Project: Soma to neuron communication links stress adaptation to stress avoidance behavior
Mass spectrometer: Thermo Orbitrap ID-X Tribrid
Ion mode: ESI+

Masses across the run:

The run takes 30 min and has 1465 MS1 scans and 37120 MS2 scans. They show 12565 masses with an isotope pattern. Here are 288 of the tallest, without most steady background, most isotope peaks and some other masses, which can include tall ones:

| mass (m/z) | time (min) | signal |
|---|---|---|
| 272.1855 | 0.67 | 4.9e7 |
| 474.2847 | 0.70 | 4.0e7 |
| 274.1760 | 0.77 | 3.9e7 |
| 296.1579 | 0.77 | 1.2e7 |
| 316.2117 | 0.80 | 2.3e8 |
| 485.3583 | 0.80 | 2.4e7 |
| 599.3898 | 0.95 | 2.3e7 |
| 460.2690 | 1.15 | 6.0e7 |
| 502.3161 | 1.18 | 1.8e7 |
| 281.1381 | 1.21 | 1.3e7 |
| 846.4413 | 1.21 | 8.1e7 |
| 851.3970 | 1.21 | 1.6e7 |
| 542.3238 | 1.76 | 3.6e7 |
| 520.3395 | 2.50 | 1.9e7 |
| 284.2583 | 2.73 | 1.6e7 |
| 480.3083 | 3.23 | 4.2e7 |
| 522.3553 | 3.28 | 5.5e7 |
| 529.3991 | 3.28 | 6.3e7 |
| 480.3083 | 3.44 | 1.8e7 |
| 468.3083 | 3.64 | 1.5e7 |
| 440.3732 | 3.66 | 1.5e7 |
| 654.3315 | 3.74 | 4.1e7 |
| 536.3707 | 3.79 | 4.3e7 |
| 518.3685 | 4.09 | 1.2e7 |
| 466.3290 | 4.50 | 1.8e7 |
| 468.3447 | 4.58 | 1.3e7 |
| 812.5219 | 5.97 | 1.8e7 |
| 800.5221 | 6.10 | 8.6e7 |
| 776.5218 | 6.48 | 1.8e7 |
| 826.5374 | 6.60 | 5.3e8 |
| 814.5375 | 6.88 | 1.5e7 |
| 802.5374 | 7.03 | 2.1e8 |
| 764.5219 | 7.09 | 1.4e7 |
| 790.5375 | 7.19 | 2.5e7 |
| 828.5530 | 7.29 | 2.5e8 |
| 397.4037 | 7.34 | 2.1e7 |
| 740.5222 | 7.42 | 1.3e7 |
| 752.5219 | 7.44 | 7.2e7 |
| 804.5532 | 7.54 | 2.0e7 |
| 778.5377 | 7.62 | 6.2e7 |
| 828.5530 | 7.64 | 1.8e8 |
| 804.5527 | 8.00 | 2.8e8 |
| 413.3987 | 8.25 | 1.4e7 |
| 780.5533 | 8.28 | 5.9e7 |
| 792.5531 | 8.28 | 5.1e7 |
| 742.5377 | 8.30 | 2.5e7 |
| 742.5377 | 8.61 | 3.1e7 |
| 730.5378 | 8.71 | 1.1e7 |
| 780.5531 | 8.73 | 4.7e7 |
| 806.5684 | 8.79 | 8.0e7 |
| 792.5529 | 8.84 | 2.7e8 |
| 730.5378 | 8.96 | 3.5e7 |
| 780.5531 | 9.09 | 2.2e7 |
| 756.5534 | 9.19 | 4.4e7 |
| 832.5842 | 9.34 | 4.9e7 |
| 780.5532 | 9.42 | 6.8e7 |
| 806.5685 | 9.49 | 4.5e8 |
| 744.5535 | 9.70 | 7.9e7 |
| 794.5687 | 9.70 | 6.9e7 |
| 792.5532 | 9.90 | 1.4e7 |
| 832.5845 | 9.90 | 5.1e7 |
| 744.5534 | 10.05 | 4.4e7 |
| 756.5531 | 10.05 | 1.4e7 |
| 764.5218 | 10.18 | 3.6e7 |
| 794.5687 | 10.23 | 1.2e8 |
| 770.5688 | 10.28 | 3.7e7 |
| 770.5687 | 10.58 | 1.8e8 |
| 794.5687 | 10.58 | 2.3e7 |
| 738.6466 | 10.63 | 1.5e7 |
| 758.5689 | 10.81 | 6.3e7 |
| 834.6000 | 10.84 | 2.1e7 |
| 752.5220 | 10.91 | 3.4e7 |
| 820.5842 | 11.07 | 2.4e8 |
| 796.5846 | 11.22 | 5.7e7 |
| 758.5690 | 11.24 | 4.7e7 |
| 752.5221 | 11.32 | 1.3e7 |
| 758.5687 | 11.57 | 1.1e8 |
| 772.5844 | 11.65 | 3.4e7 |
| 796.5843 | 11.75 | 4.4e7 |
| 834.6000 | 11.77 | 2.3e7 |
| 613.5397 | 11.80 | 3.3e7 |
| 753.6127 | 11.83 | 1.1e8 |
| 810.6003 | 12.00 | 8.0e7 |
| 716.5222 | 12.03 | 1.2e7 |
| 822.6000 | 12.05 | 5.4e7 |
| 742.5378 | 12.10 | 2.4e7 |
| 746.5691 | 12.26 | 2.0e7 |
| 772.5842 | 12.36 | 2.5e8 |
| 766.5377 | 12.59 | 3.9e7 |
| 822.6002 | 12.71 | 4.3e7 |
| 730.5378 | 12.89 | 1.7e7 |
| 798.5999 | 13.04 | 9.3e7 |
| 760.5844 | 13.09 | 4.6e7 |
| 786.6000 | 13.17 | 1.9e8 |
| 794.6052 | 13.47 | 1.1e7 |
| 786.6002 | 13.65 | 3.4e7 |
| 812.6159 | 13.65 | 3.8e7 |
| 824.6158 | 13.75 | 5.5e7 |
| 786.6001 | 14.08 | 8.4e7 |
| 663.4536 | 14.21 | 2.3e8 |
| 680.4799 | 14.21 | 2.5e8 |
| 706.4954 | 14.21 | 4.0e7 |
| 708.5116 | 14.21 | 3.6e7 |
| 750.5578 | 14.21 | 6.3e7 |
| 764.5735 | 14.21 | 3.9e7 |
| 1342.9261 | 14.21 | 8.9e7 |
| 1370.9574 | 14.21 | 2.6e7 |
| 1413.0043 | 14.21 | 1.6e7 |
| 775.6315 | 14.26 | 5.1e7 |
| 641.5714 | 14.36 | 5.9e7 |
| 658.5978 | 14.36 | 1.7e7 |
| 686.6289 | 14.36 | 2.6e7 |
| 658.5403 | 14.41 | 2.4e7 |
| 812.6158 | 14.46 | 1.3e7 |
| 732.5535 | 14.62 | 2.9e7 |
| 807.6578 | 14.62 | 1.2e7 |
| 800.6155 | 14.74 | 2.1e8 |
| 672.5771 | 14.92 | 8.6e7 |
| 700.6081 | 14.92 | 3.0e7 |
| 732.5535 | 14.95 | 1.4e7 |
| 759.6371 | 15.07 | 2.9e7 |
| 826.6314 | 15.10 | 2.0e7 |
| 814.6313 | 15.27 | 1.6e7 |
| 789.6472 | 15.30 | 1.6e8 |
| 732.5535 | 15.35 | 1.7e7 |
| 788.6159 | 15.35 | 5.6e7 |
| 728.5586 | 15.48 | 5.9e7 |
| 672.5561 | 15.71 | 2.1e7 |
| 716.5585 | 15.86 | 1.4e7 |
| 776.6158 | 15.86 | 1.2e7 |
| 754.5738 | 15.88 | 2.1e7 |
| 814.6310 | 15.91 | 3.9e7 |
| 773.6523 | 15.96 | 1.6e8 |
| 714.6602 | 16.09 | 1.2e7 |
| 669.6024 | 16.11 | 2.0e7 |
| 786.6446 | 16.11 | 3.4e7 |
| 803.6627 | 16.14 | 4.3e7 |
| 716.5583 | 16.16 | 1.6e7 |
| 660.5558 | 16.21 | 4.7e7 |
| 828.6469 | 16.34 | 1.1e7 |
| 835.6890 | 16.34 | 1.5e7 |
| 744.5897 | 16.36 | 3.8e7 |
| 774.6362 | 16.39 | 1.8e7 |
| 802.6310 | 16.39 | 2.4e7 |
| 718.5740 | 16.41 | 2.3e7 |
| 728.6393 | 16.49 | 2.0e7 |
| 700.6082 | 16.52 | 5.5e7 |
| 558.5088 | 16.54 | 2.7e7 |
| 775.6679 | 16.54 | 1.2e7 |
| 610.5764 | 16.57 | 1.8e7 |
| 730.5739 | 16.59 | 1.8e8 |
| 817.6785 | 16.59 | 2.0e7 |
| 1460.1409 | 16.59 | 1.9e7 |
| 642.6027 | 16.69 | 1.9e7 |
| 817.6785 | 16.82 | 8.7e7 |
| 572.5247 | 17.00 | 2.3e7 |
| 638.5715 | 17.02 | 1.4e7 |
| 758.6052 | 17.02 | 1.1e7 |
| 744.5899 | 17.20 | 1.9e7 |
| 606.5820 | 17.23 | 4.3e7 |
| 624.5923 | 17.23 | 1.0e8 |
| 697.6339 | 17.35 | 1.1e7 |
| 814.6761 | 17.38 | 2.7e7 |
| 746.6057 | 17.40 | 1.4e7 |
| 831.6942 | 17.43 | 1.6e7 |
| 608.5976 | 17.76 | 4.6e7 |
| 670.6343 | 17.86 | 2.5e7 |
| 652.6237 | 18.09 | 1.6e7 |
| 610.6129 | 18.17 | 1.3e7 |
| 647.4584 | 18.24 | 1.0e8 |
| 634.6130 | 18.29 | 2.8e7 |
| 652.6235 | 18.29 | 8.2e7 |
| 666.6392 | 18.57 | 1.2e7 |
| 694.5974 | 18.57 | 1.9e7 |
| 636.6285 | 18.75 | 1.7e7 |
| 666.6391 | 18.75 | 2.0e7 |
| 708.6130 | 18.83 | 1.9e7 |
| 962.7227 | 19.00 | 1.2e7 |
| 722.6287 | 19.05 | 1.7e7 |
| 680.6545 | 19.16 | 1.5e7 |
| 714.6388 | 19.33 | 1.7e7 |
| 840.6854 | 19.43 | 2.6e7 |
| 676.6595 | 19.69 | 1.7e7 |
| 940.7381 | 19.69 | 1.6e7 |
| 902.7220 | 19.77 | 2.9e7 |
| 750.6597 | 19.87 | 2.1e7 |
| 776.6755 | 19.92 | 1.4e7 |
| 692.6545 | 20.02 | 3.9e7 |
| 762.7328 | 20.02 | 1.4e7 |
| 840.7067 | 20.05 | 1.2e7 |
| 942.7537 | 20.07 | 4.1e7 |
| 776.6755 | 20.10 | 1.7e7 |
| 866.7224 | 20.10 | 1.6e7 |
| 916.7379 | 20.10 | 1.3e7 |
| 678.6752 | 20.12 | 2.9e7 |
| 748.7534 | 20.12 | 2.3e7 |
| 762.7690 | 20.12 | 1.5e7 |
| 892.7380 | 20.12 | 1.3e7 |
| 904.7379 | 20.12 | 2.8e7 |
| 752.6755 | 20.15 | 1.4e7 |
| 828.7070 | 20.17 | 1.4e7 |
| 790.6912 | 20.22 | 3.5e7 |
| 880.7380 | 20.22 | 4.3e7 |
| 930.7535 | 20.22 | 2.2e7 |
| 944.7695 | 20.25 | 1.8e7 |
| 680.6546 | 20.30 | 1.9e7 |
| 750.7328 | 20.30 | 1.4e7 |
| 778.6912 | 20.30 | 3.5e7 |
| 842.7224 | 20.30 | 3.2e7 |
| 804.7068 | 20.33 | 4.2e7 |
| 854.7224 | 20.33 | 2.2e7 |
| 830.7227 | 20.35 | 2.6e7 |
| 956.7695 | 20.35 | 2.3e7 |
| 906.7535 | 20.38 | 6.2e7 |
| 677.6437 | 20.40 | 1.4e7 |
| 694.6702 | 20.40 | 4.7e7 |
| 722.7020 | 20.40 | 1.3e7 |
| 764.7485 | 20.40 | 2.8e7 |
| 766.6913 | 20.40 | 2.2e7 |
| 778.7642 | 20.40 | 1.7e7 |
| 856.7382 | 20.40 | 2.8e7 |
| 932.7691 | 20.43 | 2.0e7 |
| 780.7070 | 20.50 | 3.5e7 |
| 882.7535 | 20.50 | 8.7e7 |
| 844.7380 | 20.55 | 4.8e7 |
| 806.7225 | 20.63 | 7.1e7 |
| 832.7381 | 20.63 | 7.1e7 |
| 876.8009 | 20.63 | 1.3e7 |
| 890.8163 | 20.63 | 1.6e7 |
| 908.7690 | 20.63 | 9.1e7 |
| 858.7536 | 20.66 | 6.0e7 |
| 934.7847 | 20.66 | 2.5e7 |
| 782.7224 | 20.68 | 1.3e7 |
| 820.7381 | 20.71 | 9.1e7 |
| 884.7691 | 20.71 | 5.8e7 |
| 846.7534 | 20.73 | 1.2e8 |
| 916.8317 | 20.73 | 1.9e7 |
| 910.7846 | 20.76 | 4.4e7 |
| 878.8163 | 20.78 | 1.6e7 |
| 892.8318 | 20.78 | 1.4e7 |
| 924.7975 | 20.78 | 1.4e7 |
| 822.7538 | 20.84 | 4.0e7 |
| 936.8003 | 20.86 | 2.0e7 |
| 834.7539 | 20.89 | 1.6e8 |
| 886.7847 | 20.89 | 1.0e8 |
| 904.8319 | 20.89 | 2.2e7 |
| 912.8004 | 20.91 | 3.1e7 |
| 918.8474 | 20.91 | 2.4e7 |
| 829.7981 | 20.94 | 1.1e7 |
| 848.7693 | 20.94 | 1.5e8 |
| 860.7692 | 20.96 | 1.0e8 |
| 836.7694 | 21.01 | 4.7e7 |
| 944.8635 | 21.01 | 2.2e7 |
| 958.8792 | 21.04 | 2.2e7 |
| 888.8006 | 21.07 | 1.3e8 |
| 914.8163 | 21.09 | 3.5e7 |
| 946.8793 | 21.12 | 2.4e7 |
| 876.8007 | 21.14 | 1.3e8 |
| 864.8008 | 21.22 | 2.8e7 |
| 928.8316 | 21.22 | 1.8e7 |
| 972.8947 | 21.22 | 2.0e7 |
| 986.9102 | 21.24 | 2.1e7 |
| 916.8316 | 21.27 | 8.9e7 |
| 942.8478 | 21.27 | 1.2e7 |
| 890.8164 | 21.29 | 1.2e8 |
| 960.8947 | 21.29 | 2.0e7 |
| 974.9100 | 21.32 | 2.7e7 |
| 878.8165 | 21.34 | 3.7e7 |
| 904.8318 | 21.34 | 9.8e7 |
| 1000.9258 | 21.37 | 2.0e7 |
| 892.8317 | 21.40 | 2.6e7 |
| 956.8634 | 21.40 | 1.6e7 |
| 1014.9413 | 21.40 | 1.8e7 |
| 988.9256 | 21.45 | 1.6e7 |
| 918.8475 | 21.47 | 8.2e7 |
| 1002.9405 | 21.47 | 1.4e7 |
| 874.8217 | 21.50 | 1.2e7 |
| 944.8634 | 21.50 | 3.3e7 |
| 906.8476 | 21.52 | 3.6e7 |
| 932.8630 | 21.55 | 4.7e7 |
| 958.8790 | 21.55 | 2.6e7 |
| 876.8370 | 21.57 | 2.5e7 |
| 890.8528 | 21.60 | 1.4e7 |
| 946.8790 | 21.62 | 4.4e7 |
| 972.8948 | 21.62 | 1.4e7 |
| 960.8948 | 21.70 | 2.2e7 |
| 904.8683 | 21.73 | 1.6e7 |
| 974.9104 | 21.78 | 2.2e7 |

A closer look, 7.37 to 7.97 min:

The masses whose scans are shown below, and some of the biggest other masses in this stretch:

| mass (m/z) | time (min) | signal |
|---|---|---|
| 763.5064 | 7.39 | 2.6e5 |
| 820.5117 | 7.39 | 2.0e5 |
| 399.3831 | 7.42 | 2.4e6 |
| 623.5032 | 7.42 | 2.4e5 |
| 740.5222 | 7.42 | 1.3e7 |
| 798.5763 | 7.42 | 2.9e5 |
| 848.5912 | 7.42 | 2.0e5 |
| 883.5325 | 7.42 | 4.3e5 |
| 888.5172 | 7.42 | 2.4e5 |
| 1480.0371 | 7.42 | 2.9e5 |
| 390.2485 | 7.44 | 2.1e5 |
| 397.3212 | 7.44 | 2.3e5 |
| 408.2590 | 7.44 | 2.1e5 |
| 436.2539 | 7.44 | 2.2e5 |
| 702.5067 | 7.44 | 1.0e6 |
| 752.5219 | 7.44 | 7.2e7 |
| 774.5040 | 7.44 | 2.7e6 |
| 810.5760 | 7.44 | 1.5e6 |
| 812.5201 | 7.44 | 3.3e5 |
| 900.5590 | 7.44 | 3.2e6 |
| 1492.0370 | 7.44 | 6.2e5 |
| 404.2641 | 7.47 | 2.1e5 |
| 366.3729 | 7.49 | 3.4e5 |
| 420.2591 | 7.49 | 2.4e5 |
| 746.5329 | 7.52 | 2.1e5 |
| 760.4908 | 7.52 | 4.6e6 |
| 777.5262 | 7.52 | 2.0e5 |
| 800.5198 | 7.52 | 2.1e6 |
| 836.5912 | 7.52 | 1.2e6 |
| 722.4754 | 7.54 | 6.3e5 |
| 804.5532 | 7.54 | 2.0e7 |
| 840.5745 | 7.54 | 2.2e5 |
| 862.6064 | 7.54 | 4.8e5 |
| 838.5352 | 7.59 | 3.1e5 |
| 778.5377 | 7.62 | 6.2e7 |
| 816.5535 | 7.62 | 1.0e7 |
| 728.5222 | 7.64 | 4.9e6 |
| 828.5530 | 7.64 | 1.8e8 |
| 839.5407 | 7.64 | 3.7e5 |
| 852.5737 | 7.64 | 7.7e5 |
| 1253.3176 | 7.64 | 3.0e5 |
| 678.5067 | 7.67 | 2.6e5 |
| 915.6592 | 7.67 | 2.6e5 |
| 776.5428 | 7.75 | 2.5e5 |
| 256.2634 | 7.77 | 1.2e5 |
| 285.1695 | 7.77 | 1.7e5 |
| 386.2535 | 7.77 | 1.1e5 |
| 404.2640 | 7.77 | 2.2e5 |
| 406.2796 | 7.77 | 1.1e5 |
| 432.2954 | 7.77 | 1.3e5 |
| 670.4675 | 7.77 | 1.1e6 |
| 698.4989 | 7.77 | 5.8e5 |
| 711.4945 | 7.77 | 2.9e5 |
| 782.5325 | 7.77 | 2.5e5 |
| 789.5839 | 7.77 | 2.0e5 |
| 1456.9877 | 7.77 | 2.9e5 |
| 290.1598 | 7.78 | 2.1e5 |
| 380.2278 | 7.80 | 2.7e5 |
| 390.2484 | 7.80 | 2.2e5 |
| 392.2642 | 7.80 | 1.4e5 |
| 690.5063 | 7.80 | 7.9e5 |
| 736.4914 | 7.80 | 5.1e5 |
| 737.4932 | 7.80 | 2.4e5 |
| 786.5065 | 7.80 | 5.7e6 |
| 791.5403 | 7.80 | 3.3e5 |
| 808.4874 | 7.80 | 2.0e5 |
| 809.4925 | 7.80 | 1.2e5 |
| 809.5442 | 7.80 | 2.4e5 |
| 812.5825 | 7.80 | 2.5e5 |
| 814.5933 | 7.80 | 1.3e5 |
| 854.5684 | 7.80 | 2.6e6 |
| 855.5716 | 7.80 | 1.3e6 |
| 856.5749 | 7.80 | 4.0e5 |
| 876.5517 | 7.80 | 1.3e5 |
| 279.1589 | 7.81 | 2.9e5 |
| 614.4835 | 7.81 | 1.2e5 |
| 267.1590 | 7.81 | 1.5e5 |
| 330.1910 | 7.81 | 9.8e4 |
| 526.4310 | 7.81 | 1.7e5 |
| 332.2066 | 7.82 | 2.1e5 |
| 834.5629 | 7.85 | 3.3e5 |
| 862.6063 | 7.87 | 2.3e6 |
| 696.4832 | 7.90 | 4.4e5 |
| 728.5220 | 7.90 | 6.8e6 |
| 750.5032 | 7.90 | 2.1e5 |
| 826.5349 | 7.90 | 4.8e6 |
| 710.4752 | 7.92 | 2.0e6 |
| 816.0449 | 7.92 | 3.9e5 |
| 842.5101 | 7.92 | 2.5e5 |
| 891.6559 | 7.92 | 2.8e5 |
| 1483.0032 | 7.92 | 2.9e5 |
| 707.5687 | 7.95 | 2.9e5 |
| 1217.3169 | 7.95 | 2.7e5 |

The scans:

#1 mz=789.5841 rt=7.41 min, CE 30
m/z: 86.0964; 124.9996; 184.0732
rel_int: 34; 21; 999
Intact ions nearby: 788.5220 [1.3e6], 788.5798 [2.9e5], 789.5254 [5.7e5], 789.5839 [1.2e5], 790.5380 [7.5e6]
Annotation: Tentative composition C43H83NO9P+. The spectrum may be mixed.

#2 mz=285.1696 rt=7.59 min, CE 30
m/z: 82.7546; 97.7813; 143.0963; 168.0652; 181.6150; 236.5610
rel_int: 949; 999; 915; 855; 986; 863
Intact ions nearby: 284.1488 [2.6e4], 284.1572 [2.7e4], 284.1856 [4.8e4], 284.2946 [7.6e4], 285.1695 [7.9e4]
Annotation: Tentative composition C15H25O5+. This ion alone may not settle the call. Some main peaks are unassigned, so the spectrum may be mixed.

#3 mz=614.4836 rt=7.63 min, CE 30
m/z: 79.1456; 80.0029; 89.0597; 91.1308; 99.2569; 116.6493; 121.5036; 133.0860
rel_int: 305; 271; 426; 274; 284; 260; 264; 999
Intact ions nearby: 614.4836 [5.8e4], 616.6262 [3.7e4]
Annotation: Tentatively CCCCCCCCCCCCCOCCOCCOCCOCCOCCOCCOCCOCCOCCO or a related isomer (C31H64O10, [M+NH4]+). Some main peaks are unassigned, so the spectrum may be mixed.

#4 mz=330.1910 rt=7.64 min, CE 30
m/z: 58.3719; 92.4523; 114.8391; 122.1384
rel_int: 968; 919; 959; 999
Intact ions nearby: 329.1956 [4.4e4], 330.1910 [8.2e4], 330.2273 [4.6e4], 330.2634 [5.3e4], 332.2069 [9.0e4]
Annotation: Tentative composition C16H28NO6+. This scan alone may not settle the call. Some main peaks are unassigned, so the spectrum may be mixed. The spectrum may be mixed.

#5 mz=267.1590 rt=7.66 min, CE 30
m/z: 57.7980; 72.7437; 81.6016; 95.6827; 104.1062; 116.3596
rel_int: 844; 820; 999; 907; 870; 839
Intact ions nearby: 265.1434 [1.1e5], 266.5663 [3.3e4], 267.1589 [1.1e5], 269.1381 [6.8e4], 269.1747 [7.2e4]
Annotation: The ion is C15H23O4+. This scan alone may not settle the call. Some main peaks are unassigned, so the spectrum may be mixed.

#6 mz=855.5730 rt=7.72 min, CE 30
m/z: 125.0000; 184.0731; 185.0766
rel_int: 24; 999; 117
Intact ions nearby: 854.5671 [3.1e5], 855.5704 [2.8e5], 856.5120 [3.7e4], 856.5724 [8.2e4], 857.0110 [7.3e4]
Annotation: Lipid PC 42:10 (C50H80NO8P, [M+H]+); chains and positions are not fixed. What was isolated is the M+1 isotope of that ion. Confidence 0.91.

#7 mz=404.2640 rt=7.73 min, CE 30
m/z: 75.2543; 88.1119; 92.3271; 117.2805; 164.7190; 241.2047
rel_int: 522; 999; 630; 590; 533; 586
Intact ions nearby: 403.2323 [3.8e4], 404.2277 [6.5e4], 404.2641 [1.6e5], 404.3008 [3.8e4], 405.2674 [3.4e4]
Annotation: Tentative composition C20H38NO7+. This scan alone may not settle the call. Some main peaks are unassigned, so the spectrum may be mixed.

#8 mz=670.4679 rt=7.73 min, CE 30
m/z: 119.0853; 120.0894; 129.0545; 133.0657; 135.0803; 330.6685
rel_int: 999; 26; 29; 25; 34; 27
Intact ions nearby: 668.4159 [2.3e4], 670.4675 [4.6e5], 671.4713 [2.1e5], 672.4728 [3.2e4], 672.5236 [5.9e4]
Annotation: Tentative composition C40H64NO7+. Confidence 0.77.

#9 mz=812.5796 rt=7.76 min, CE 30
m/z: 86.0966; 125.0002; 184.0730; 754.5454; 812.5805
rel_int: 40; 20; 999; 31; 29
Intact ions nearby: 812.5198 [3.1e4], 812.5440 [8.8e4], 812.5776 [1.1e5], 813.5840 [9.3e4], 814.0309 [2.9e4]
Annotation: Tentative composition C45H83NO9P+.

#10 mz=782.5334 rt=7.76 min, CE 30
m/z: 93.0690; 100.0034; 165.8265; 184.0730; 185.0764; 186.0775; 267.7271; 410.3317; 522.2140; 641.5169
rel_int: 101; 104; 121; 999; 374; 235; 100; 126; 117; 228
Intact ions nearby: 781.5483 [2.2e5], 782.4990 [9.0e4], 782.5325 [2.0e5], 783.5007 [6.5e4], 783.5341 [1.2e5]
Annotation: Tentative composition C43H77NO9P+.

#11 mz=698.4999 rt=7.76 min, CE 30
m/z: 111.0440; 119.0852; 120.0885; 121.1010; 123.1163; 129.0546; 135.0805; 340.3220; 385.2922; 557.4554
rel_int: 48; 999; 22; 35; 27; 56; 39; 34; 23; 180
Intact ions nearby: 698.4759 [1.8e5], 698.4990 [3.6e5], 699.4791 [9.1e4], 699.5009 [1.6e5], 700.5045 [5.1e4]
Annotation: Tentative composition C42H68NO7+. This scan alone may not settle the call. Confidence 0.71.
Possible structures for C42H64O7 [M+NH4]+ (probability): CCCCCCCCCCCCCCCCCC(=O)OCC(O)C1OC(c2ccc(C)c(C)c2)OC2COC(c3ccc(C)c(C)c3)OC21: 0.21; other: 0.79

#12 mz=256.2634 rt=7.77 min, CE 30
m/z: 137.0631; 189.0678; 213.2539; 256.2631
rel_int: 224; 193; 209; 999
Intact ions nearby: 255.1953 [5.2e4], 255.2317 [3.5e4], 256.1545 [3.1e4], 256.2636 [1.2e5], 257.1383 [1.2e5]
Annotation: Tentative composition C16H34NO+.

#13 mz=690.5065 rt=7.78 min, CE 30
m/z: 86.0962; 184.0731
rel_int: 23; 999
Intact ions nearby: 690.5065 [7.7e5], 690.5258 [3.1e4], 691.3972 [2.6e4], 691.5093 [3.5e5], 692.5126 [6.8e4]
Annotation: The ion is C37H73NO8P+. Confidence 0.99. Likely class: Glycerophospholipids.

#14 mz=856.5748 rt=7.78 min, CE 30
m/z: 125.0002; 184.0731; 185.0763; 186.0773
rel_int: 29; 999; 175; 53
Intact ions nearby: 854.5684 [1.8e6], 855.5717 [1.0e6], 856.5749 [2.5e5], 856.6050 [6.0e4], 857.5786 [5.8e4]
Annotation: Likely the lipid PC 42:10 (C50H80NO8P, [M+H]+). What was isolated is the M+2 isotope of that ion. Confidence 0.89.

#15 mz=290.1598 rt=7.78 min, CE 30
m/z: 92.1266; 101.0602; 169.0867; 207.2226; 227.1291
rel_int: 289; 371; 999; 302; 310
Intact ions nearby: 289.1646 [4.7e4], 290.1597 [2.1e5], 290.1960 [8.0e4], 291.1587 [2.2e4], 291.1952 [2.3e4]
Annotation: The ion is C13H24NO6+. This scan alone may not settle the call.

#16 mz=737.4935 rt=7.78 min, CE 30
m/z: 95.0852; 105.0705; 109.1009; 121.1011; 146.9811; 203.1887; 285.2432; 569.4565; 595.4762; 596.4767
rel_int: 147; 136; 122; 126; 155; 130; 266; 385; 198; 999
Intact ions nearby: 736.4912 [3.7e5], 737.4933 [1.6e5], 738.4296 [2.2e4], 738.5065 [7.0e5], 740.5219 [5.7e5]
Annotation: The ion is C41H71NO8P+. What was isolated is the M+1 isotope of that ion.

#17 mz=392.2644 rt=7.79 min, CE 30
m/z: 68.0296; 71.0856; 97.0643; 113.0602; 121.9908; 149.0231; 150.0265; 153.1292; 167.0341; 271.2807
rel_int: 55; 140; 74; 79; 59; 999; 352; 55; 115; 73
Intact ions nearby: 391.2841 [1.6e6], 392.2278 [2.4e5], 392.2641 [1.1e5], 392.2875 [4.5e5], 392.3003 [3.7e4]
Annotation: Tentative composition C19H38NO7+. The call may need more than this one scan. Confidence 0.63. The spectrum may be mixed.

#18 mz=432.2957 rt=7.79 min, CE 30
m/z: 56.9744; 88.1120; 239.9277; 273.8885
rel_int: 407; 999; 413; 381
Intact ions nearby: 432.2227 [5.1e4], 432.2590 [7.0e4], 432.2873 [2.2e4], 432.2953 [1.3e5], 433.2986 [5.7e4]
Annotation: Tentative composition C22H42NO7+. This scan alone may not settle the call. Some main peaks are unassigned, so the spectrum may be mixed. The spectrum may be mixed.

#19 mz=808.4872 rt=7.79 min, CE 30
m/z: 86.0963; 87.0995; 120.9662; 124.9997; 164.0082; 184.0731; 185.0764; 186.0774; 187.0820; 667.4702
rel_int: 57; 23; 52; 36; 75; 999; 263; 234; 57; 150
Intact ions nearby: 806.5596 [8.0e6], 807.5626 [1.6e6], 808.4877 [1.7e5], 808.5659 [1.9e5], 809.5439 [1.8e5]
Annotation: The ion is C45H72NNaO8P+. Confidence 0.98. Likely class: Glycerophospholipids. This ion alone may not settle the call.

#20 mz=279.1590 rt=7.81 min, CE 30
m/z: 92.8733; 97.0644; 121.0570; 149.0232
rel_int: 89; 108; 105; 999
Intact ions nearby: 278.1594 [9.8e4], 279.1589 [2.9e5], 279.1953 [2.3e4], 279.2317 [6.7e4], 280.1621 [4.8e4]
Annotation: The ion is C16H23O4+. Confidence 1.00. Likely class: Benzene and substituted derivatives.
Possible structures for C16H22O4 [M+H]+ (probability): Dibutyl phthalate, CCCCOC(=O)c1ccccc1C(=O)OCCCC: 0.34; Diisobutyl phthalate, CC(C)COC(=O)c1ccccc1C(=O)OCC(C)C: 0.04; Octyl hydrogen phthalate, CCCCCCCCOC(=O)c1ccccc1C(=O)O: 0.03; other: 0.59

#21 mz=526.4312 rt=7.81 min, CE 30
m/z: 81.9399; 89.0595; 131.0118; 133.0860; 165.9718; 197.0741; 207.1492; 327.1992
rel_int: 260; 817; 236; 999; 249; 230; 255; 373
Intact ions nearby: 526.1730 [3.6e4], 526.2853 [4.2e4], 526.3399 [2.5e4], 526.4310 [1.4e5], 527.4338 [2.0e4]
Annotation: Ion C27H60NO8+, likely [M+NH4]+ of C27H56O8; structure open. Confidence 0.94.

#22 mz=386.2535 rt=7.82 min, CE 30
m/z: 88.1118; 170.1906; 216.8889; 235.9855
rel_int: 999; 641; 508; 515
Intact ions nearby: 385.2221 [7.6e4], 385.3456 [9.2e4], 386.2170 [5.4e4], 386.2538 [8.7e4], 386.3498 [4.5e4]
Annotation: The ion is C20H36NO6+. Confidence 0.98.

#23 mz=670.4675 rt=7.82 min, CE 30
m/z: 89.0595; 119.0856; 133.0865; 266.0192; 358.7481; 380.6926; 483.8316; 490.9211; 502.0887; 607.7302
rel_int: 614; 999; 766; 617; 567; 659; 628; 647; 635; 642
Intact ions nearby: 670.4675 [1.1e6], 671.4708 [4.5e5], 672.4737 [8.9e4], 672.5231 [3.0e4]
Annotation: Tentative composition C40H64NO7+. This scan alone may not settle the call. Some main peaks are unassigned, so the spectrum may be mixed.

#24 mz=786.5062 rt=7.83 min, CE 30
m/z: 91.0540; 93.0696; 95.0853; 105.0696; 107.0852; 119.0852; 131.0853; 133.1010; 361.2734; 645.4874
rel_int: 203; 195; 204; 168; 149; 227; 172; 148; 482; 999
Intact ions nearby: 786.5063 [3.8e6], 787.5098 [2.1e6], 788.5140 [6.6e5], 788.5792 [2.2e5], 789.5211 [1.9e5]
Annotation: The ion is C45H73NO8P+. Confidence 1.00. Likely class: Glycerophospholipids.

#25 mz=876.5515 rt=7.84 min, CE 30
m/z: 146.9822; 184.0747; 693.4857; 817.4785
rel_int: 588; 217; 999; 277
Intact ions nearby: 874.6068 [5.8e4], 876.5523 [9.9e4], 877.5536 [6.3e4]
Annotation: Tentative composition C50H80NNaO8P+. This ion alone may not settle the call. Confidence 0.70.

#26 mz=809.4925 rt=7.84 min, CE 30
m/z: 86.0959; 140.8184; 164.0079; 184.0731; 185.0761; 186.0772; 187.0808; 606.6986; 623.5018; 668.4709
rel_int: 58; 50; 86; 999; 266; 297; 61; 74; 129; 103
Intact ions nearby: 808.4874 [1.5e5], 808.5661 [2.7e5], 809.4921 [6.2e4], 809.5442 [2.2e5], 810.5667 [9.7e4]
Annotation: Low-mass fragments fit 86.0959 C5H12N+. The spectrum may be mixed.

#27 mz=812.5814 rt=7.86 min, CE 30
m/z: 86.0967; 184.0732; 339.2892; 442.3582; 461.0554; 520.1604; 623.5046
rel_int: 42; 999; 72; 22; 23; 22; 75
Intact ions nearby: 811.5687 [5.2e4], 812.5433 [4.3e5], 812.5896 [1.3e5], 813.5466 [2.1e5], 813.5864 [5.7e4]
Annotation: Tentative composition C45H83NO9P+.

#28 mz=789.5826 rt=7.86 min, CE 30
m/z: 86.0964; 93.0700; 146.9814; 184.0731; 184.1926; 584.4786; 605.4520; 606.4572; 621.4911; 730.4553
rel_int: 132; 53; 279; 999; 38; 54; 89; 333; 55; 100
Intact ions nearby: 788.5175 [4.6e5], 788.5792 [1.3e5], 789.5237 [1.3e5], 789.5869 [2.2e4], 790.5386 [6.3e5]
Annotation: A weak lead: PS O-37:2, C43H82NO9P, [M+H]+. What was isolated is the M+1 isotope of that ion. Confidence 0.65. The spectrum may be mixed.

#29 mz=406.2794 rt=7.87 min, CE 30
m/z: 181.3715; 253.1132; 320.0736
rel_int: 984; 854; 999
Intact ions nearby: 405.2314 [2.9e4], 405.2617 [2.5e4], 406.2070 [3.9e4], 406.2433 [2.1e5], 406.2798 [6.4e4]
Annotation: Tentative composition C20H40NO7+. This ion alone may not settle the call. Some main peaks are unassigned, so the spectrum may be mixed. The spectrum may be mixed.

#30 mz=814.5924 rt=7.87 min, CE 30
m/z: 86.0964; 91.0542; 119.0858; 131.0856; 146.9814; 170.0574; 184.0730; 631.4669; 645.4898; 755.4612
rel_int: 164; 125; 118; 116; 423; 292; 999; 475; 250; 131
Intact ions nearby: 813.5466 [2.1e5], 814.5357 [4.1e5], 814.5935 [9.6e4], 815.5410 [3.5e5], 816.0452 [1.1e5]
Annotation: Low-mass fragments fit 131.0856 C10H11+, 91.0542 C7H7+, 86.0964 C5H12N+. The spectrum may be mixed.

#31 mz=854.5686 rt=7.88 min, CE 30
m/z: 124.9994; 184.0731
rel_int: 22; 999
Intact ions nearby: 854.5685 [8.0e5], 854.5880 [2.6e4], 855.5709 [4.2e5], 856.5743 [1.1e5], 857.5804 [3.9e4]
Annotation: Lipid PC 42:10 (C50H80NO8P, [M+H]+); chains and positions are not fixed. Confidence 0.96.

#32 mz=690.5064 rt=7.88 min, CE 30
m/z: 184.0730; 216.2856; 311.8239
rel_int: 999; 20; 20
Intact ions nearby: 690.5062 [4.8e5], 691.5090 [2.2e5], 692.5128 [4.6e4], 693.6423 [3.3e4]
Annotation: Ion C37H73NO8P+, likely [M+H]+ of C37H72NO8P; structure open. Confidence 0.91. Likely class: Glycerophospholipids.

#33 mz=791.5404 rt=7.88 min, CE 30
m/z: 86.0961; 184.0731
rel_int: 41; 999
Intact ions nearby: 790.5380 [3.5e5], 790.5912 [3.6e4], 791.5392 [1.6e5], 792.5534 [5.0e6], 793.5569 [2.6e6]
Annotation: The ion is C45H77NO8P+. Confidence 0.92. Likely class: Glycerophospholipids. What was isolated is the M+1 isotope of that ion.

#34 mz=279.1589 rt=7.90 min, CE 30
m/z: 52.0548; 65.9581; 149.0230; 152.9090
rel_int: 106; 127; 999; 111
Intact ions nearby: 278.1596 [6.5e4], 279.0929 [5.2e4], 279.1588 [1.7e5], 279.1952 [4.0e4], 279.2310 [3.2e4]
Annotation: Ion C16H23O4+, likely [M+H]+ of C16H22O4; structure open. Confidence 0.83. Likely class: Benzene and substituted derivatives.
Possible structures for C16H22O4 [M+H]+ (probability): Dibutyl phthalate, CCCCOC(=O)c1ccccc1C(=O)OCCCC: 0.34; Diisobutyl phthalate, CC(C)COC(=O)c1ccccc1C(=O)OCC(C)C: 0.04; Octyl hydrogen phthalate, CCCCCCCCOC(=O)c1ccccc1C(=O)O: 0.04; other: 0.58

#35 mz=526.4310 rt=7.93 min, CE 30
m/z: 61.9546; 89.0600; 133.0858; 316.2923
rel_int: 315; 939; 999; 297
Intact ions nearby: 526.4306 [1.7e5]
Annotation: Ion C27H60NO8+, likely [M+NH4]+ of C27H56O8; structure open. Confidence 0.72.
Possible structures for C27H56O8 [M+NH4]+ (probability): CCCCCCCCCCCCCOCCOCCOCCOCCOCCOCCOCCO: 0.13; other: 0.87

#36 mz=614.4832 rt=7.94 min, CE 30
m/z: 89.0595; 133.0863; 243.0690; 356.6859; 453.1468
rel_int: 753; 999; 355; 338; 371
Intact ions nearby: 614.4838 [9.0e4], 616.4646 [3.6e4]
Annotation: Tentatively CCCCCCCCCCCCCOCCOCCOCCOCCOCCOCCOCCOCCOCCO or a related isomer (C31H64O10, [M+NH4]+). Confidence 0.51.
Possible structures for C31H64O10 [M+NH4]+ (probability): CCCCCCCCCCCCCOCCOCCOCCOCCOCCOCCOCCOCCOCCO: 0.28; other: 0.72

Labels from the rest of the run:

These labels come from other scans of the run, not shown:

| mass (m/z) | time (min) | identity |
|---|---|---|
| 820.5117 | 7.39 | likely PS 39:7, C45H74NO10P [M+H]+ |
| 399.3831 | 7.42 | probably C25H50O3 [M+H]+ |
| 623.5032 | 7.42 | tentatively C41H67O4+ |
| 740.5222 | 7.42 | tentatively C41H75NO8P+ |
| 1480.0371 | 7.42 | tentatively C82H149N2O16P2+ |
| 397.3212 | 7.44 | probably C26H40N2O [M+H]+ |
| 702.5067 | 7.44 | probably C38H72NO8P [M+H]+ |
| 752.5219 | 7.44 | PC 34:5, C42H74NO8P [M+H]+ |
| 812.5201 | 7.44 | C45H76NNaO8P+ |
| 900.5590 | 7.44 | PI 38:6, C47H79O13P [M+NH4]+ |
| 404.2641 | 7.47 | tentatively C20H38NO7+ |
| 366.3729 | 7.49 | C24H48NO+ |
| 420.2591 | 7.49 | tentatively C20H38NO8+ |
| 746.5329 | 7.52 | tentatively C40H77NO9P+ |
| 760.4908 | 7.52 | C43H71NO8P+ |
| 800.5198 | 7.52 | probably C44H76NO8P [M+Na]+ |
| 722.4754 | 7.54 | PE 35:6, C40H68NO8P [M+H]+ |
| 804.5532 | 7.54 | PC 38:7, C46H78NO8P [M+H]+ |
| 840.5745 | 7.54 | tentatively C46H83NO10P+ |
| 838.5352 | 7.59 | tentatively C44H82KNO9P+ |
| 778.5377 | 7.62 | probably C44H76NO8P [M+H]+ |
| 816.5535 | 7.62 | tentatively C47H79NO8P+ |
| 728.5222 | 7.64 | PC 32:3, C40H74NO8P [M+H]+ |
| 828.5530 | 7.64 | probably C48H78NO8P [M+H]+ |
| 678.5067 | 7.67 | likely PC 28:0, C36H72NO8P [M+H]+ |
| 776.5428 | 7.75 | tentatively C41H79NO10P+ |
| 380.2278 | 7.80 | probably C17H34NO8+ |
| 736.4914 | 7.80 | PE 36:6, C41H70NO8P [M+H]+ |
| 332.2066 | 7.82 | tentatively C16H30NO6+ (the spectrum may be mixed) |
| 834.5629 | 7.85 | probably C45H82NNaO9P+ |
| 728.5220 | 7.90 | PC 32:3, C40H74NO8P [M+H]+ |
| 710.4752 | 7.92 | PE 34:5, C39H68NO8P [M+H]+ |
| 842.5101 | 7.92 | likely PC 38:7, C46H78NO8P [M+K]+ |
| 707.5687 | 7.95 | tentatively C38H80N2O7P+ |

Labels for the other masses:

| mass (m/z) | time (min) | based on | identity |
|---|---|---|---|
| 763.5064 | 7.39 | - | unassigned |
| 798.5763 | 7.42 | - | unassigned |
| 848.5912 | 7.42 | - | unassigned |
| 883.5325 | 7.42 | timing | probably [M+H]+ of the molecule that gives 900.5590 (PI 38:6) |
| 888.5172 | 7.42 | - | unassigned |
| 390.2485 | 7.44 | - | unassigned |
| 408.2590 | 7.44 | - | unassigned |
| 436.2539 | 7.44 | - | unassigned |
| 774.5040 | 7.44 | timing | probably [M+Na]+ of the molecule that gives 752.5219 (PC 34:5) |
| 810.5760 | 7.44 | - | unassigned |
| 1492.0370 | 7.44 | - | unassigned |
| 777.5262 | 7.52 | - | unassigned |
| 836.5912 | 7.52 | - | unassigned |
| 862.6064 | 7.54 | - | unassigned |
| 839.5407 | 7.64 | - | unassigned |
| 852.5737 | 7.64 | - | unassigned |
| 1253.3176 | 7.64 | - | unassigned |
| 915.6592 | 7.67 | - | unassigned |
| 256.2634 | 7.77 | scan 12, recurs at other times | tentatively C16H34NO+ (perhaps background, or a peak's tail) |
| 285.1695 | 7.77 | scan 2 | tentatively C15H25O5+ (the spectrum may be mixed) |
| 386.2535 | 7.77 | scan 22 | C20H36NO6+ |
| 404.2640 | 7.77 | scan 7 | tentatively C20H38NO7+ (the spectrum may be mixed) |
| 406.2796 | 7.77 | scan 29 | tentatively C20H40NO7+ (the spectrum may be mixed) |
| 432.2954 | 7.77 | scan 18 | tentatively C22H42NO7+ (the spectrum may be mixed) |
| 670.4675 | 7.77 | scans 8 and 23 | tentatively C40H64NO7+ |
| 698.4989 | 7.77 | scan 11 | tentatively C42H68NO7+ |
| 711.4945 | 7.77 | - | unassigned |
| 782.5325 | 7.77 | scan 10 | tentatively C43H77NO9P+ |
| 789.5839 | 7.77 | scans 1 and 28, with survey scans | probably an isotope peak of 788.5791 |
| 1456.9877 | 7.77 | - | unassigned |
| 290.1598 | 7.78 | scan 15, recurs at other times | probably C13H24NO6+ (perhaps background, or a peak's tail) |
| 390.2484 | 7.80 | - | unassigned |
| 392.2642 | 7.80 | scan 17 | tentatively C19H38NO7+ (the spectrum may be mixed) |
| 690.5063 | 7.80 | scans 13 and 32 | probably C37H72NO8P [M+H]+ |
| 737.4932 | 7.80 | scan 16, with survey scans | probably an isotope peak of 736.4914 |
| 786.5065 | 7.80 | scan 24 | C45H73NO8P+ |
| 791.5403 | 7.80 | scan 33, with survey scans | probably an isotope peak of 790.5381 |
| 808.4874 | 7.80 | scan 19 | probably C45H72NNaO8P+ |
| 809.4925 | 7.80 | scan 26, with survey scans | probably an isotope peak of 808.4874 |
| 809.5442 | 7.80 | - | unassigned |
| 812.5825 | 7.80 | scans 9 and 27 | tentatively C45H83NO9P+ |
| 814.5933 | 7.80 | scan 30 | unassigned |
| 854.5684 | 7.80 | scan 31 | PC 42:10, C50H80NO8P [M+H]+ |
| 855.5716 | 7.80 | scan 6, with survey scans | probably an isotope peak of 854.5684 |
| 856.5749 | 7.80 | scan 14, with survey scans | probably an isotope peak of 854.5684 |
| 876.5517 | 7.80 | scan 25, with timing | probably [M+Na]+ of the molecule that gives 854.5684 (PC 42:10) |
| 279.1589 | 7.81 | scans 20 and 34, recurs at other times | probably C16H22O4 [M+H]+ (perhaps background, or a peak's tail) |
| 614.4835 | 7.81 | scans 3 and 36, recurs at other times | tentatively CCCCCCCCCCCCCOCCOCCOCCOCCOCCOCCOCCOCCOCCO or an isomer, C31H64O10 [M+NH4]+ (the spectrum may be mixed), usually a lab contaminant (perhaps background, or a peak's tail) |
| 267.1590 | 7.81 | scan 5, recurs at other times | probably C15H23O4+ (the spectrum may be mixed) (perhaps background, or a peak's tail) |
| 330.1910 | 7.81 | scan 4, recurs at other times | tentatively C16H28NO6+ (the spectrum may be mixed) (perhaps background, or a peak's tail) |
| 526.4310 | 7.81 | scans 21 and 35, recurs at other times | probably C27H56O8 [M+NH4]+ (perhaps background, or a peak's tail) |
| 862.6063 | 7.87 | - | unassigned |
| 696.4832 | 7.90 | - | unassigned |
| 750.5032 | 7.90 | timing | probably [M+Na]+ of the molecule that gives 728.5220 (PC 32:3) |
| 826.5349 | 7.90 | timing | probably [M+Na]+ of the molecule that gives 842.5101 (likely PC 38:7) |
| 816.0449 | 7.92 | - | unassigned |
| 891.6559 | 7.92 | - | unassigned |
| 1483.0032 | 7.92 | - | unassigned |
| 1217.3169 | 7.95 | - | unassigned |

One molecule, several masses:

- At 7.44 min, 2 masses probably come from one molecule, PC 34:5 (C42H74NO8P): 752.5219 [M+H]+ and 774.5040 [M+Na]+.
- At 7.44 min, 2 masses probably come from one molecule, PI 38:6 (C47H79O13P): 900.5590 [M+NH4]+ and 883.5325 [M+H]+.
- At 7.80 min, 2 masses probably come from one molecule, PC 42:10 (C50H80NO8P): 854.5684 [M+H]+ and 876.5517 [M+Na]+.
- At 7.90 min, 2 masses probably come from one molecule, PC 32:3 (C40H74NO8P): 728.5220 [M+H]+ and 750.5032 [M+Na]+.
- At 7.92 min, 2 masses probably come from one molecule, likely PC 38:7 (C46H78NO8P): 842.5101 [M+K]+ and 826.5349 [M+Na]+.